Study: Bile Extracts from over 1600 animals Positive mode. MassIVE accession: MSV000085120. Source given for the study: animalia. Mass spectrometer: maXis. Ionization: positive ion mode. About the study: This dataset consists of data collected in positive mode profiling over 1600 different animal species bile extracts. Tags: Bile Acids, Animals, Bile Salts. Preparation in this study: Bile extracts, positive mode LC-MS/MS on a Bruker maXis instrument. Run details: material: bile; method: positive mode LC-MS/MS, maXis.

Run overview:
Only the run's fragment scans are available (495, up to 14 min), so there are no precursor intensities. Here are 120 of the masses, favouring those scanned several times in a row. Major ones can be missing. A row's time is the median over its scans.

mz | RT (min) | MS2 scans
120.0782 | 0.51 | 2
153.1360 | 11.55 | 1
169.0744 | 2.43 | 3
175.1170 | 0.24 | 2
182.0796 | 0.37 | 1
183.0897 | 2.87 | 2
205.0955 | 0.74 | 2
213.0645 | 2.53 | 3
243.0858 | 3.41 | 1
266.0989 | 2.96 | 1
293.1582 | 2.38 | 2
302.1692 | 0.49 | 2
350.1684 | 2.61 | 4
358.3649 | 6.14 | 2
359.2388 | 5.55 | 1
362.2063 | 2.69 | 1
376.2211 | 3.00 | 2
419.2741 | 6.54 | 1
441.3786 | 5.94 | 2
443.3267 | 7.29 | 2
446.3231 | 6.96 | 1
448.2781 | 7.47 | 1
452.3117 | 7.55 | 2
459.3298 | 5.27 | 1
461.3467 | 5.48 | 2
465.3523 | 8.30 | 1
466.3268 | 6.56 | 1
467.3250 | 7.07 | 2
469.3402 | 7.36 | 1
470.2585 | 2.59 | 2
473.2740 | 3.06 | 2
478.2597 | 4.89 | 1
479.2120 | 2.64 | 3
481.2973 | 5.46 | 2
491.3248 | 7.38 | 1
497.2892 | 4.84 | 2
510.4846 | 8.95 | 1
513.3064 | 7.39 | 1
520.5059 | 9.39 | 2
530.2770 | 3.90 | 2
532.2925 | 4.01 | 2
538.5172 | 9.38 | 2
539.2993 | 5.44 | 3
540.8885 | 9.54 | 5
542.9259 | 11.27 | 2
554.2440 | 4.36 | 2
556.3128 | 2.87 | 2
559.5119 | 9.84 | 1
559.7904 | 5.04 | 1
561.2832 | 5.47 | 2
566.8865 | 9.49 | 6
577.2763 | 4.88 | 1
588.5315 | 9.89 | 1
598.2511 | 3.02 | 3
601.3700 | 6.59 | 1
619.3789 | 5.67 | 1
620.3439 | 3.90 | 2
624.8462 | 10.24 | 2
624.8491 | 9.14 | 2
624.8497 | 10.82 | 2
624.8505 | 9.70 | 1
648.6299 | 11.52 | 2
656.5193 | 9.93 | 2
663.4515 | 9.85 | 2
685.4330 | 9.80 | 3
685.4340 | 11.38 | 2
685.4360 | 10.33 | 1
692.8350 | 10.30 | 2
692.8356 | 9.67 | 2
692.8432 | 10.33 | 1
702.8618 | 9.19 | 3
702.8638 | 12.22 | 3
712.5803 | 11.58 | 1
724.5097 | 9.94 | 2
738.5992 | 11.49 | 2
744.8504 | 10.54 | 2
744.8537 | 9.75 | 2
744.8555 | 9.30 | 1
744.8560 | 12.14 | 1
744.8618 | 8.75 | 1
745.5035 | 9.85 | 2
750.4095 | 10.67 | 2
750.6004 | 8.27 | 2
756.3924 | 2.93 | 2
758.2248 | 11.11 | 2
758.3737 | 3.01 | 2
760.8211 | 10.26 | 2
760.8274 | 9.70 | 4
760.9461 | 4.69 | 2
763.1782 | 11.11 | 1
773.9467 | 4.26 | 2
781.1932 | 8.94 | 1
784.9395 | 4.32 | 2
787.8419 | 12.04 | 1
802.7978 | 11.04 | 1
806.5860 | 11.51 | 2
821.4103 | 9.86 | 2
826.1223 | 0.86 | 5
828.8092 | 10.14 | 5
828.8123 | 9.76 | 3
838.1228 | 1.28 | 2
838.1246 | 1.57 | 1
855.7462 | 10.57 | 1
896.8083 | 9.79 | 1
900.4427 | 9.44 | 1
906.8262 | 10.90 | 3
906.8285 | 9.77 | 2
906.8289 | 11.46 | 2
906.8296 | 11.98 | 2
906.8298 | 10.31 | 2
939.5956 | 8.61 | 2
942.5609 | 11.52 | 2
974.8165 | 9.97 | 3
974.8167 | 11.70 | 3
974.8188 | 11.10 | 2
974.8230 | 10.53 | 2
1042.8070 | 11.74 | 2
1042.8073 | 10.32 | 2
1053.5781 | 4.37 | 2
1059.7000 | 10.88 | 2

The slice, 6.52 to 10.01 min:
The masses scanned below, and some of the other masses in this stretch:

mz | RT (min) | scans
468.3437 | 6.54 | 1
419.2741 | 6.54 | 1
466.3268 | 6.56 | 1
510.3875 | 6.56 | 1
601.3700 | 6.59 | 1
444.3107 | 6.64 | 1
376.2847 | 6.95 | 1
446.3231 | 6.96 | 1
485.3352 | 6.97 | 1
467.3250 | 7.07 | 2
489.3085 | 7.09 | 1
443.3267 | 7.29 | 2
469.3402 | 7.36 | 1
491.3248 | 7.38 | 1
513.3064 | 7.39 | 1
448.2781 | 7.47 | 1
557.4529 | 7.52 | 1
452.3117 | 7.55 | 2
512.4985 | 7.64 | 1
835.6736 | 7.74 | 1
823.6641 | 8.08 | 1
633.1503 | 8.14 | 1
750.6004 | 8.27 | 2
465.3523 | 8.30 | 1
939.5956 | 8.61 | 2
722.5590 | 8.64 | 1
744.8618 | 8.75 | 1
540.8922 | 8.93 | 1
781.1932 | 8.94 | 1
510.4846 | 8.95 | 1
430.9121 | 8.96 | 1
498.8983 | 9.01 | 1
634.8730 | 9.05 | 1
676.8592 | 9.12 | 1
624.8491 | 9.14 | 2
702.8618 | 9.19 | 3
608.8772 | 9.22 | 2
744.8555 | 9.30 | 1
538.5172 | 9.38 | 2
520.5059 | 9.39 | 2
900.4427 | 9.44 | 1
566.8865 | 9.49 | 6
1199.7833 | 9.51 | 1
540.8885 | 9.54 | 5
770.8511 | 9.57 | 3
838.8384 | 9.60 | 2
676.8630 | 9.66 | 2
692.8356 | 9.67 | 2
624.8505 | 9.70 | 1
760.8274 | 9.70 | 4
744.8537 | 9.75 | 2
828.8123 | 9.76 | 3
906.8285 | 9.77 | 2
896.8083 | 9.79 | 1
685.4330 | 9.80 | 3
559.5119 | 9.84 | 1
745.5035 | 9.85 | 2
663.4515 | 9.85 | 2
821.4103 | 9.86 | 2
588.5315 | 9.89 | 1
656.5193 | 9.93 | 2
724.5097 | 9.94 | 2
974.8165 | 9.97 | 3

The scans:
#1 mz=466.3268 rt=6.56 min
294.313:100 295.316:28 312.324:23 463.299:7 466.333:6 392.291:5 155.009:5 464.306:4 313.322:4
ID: Likely formula C23H48NO6P ([M+H]+, ion C23H49NO6P+). (p = 0.98). Likely class: Glycerophospholipids.
Possible structures for C23H48NO6P [M+H]+ (probability): 0.09 CCCCCCCCC=CCCCCCCCCNCCOP(=O)(O)OCC(O)CO (in silico); 0.91 other
Peak assignments: m/z 155.009 C3H8O5P+; m/z 294.313 C20H40N+ (loss of C3H9O6P); m/z 312.324 C20H42NO+ (loss of C3H7O5P); m/z 392.291 C20H43NO4P+ (loss of C3H6O2)

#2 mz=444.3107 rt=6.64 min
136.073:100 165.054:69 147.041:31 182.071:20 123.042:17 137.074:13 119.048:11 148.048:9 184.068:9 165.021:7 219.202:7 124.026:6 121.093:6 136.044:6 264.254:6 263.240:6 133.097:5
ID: The ion is C27H42NO4+. (p = 0.96). Likely class: Carboxylic acids and derivatives.
Peak assignments: m/z 119.048 C8H7O+; m/z 123.042 C7H7O2+; m/z 165.054 C9H9O3+; m/z 182.071 C13H10O+•

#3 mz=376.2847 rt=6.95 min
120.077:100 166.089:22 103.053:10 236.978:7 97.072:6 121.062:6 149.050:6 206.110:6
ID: Ion formula probably C23H38NO3+. This scan alone may not settle the call. (p = 0.88).
Peak assignments: m/z 103.053 C8H7+

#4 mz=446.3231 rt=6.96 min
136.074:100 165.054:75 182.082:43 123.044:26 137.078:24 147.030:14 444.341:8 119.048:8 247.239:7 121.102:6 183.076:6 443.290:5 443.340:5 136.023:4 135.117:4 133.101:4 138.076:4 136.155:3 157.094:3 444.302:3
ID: The ion is C27H44NO4+. (p = 1.00). Likely class: Carboxylic acids and derivatives.
Peak assignments: m/z 119.048 C8H7O+; m/z 123.044 C7H7O2+; m/z 135.117 C10H15+; m/z 136.074 C8H10NO+; m/z 147.030 C8H5NO2+•; m/z 165.054 C9H9O3+; m/z 247.239 C18H31+ (loss of C9H13NO4)

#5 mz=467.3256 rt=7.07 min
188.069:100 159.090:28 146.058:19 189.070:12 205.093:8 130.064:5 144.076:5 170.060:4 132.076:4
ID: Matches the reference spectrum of FA 18:2 amide of tryptophan: C29H42N2O3, ion [M+H]+. Belongs to N-acyl amide.
Peak assignments: m/z 130.064 C9H8N+; m/z 146.058 C9H8NO+; m/z 159.090 C10H11N2+; m/z 188.069 C11H10NO2+

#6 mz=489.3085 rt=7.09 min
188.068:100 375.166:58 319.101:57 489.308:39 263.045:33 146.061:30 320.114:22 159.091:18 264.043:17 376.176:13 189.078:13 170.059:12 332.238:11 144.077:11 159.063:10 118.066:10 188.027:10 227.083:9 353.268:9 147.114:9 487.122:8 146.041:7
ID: Comes out with scan 5, and the two masses fit one molecule, C29H42N2O3, as [M+H]+ there and [M+Na]+ here. A weak lead: FA 18:2 amide of tryptophan, C29H42N2O3, [M+Na]+. This ion alone may not settle the call. (p = 0.63).
Peak assignments: m/z 144.077 C8H11NNa+; m/z 159.091 C10H11N2+; m/z 170.059 C11H8NO+; m/z 188.068 C9H11NNaO2+; m/z 189.078 C11H11NO2+•; m/z 227.083 C18H11+; m/z 319.101 C17H16N2NaO3+ (loss of C12H26); m/z 375.166 C21H24N2NaO3+ (loss of C8H18); m/z 489.308 precursor

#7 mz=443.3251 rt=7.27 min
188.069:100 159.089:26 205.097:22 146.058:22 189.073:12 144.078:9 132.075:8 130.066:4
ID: C16:0 N-Acyl Tryptophan, C27H42N2O3, [M+H]+, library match (level 2). SMILES CCCCCCCCCCCCCCCC(=O)NC(Cc1c[nH]c2ccccc12)C(=O)O The spectrum does not place double bonds or branches. Compound class: Organic acids and derivatives > Carboxylic acids and derivatives.
Peak assignments: m/z 146.058 C9H8NO+; m/z 188.069 C11H10NO2+

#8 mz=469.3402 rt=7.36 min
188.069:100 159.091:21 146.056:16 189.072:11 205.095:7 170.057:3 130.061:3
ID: The ion is C29H45N2O3+. (p = 1.00). Likely class: Carboxylic acids and derivatives.
Peak assignments: m/z 159.091 C10H11N2+; m/z 188.069 C11H10NO2+; m/z 205.095 C11H13N2O2+

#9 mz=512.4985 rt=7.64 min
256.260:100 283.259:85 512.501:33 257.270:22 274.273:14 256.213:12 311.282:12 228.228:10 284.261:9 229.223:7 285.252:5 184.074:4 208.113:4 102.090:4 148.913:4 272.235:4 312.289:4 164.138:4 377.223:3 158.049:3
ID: The ion is C32H66NO3+. (p = 0.99).
Peak assignments: m/z 256.260 C16H34NO+; m/z 274.273 C16H36NO2+; m/z 283.259 C18H35O2+; m/z 512.501 precursor

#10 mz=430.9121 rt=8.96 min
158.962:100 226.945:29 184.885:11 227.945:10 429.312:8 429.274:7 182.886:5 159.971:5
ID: Likely salt cluster ion. (p = 0.80)

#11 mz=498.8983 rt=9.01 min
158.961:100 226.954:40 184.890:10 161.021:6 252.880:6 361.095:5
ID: Likely salt cluster ion. (p = 0.96)

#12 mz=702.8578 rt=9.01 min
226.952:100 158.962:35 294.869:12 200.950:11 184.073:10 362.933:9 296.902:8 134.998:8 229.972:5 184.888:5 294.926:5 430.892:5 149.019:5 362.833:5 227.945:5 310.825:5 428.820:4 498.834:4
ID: Probably not a sample metabolite as such: salt cluster ion, C7H14O21P2Na9+. This scan alone may not settle the call. (p = 0.80)

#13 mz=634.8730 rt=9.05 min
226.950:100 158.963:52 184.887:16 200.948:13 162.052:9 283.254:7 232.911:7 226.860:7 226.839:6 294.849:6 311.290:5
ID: Likely salt cluster ion. (p = 0.80)

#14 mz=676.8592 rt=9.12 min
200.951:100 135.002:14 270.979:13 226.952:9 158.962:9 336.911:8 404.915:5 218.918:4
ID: Likely inorganic or metal-containing ion. (p = 0.80)

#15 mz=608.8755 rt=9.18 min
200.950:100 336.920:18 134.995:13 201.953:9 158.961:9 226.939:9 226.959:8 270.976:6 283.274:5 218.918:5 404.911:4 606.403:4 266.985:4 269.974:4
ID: Likely inorganic or metal-containing ion. (p = 0.80)

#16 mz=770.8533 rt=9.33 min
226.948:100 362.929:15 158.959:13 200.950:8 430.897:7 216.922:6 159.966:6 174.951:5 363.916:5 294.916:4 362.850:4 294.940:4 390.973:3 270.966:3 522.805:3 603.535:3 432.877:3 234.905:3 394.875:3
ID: Likely salt cluster ion. (p = 0.90)

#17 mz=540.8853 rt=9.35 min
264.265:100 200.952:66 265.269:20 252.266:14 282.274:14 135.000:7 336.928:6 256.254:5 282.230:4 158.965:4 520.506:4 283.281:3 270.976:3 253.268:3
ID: Likely inorganic or metal-containing ion. This scan alone may not settle the call. (p = 0.78)

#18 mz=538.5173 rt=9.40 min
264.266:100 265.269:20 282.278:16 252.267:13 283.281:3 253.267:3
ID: Fragments are those of a ceramide. Mass fits Cer 18:1;O2/16:0, C34H67NO3, as [M+H]+.
Peak assignments: m/z 252.267 C17H34N+; m/z 264.266 C18H34N+; m/z 282.278 C18H36NO+

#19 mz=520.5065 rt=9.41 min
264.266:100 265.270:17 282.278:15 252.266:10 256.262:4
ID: The fragments point to ceramide: Cer 18:1;O2/16:0, C34H67NO3, [M+H-H2O]+.
Peak assignments: m/z 252.266 C17H34N+; m/z 256.262 C16H34NO+; m/z 264.266 C18H34N+; m/z 282.278 C18H36NO+

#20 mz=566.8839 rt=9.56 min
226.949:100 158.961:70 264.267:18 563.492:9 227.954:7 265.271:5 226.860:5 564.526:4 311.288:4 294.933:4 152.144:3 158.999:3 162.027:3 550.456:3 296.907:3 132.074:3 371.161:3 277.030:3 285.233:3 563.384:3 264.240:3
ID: Likely salt cluster ion. This scan alone may not settle the call. (p = 0.74)

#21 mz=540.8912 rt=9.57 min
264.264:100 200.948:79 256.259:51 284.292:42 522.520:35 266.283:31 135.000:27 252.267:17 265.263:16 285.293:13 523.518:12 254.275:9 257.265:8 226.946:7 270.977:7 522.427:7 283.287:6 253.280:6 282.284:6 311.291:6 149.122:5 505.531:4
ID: Likely inorganic or metal-containing ion. This scan alone may not settle the call. (p = 0.78)

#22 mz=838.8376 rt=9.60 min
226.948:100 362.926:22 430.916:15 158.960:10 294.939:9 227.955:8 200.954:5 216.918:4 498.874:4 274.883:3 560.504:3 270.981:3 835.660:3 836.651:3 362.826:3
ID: Likely salt cluster ion. (p = 0.89)

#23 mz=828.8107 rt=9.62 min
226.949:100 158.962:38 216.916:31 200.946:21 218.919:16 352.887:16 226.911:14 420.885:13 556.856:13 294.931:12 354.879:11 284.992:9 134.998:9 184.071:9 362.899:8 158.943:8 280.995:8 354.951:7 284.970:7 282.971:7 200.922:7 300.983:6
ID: Probably not a sample metabolite as such: salt cluster ion, C11H11O22ClNa13+. This scan alone may not settle the call. (p = 0.78)

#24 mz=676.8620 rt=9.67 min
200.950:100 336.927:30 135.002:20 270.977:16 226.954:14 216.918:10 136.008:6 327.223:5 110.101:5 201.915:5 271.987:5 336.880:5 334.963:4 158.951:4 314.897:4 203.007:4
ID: Likely inorganic or metal-containing ion. (p = 0.80)

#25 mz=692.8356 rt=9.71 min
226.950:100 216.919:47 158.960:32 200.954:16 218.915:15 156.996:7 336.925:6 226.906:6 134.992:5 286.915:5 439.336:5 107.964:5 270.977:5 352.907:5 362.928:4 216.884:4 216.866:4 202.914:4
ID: Likely inorganic or metal-containing ion. (p = 0.80)

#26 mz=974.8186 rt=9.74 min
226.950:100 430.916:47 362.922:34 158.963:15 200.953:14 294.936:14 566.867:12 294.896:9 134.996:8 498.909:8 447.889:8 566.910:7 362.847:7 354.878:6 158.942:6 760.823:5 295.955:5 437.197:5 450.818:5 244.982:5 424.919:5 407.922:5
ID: Ion formula probably C63H108NO6+. This scan alone may not settle the call. Some main peaks are unassigned, so the spectrum may be mixed.

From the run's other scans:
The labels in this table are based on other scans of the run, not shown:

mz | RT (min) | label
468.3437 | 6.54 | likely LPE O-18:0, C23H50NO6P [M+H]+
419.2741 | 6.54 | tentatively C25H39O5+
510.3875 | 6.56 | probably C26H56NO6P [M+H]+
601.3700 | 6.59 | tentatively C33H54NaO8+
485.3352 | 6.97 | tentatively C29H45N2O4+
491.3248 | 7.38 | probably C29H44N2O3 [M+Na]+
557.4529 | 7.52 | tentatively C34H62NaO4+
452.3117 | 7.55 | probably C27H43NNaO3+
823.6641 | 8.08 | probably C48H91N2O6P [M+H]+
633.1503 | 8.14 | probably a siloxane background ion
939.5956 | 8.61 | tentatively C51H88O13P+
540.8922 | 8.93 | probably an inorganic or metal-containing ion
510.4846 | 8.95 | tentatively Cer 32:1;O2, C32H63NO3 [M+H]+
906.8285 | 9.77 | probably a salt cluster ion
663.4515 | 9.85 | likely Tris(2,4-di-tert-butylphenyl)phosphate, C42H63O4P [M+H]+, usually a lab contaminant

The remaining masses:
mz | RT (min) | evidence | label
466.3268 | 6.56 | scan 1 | probably C23H48NO6P [M+H]+
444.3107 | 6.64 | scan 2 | C27H42NO4+
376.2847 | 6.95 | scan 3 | tentatively C23H38NO3+
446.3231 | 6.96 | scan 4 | C27H44NO4+
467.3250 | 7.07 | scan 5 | putatively FA 18:2 amide of tryptophan, C29H42N2O3 [M+H]+
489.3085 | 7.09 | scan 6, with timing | probably [M+Na]+ of the molecule that gives 467.3250 (putatively FA 18:2 amide of tryptophan)
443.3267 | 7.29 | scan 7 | putatively C16:0 N-Acyl Tryptophan or an isomer, C27H42N2O3 [M+H]+
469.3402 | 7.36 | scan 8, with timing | probably [M+H]+ of the molecule that gives 491.3248 (C29H44N2O3)
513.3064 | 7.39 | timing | probably [M+2Na-H]+ of the molecule that gives 491.3248 (C29H44N2O3)
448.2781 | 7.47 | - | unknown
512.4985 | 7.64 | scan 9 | C32H66NO3+
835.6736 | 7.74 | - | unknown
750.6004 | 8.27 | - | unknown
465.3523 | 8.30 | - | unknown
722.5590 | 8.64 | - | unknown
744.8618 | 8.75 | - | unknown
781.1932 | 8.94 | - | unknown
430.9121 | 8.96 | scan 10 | probably a salt cluster ion
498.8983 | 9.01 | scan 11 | probably a salt cluster ion
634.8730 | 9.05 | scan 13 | probably a salt cluster ion
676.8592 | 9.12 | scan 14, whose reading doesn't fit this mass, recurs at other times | unknown (perhaps background, or a peak's tail)
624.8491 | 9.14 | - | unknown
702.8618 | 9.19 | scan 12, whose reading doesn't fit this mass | unknown
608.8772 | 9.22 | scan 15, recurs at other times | probably an inorganic or metal-containing ion (perhaps background, or a peak's tail)
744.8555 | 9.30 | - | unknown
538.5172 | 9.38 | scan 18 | Cer 18:1;O2/16:0, C34H67NO3 [M+H]+
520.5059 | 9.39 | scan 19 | Cer 18:1;O2/16:0, C34H67NO3 [M+H-H2O]+
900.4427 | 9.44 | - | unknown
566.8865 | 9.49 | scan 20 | probably a salt cluster ion
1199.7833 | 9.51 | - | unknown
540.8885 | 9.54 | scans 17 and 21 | probably an inorganic or metal-containing ion
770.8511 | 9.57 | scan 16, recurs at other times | probably a salt cluster ion (perhaps background, or a peak's tail)
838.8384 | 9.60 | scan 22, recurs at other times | probably a salt cluster ion (perhaps background, or a peak's tail)
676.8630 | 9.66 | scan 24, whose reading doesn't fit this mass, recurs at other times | unknown (perhaps background, or a peak's tail)
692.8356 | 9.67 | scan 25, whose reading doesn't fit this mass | unknown
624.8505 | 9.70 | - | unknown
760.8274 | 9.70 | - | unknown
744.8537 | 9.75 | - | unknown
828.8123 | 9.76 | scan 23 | probably a salt cluster ion
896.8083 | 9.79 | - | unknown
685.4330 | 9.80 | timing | probably [M+Na]+ of the molecule that gives 663.4515 (likely Tris(2,4-di-tert-butylphenyl)phosphate), usually a lab contaminant
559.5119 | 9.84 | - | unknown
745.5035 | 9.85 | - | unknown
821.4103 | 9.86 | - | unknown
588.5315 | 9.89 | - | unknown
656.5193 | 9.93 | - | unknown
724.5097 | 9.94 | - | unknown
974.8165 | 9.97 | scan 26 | tentatively C63H108NO6+ (the spectrum may be mixed)

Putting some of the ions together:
- At 7.07 min, 2 masses probably come from one molecule, putatively FA 18:2 amide of tryptophan (C29H42N2O3): 467.3250 [M+H]+ and 489.3085 [M+Na]+.
- At 7.38 min, 3 masses probably come from one molecule, C29H44N2O3: 491.3248 [M+Na]+, 469.3402 [M+H]+ and 513.3064 [M+2Na-H]+.
- At 9.85 min, 2 masses probably come from one molecule, likely Tris(2,4-di-tert-butylphenyl)phosphate (C42H63O4P), usually a lab contaminant: 663.4515 [M+H]+ and 685.4330 [M+Na]+.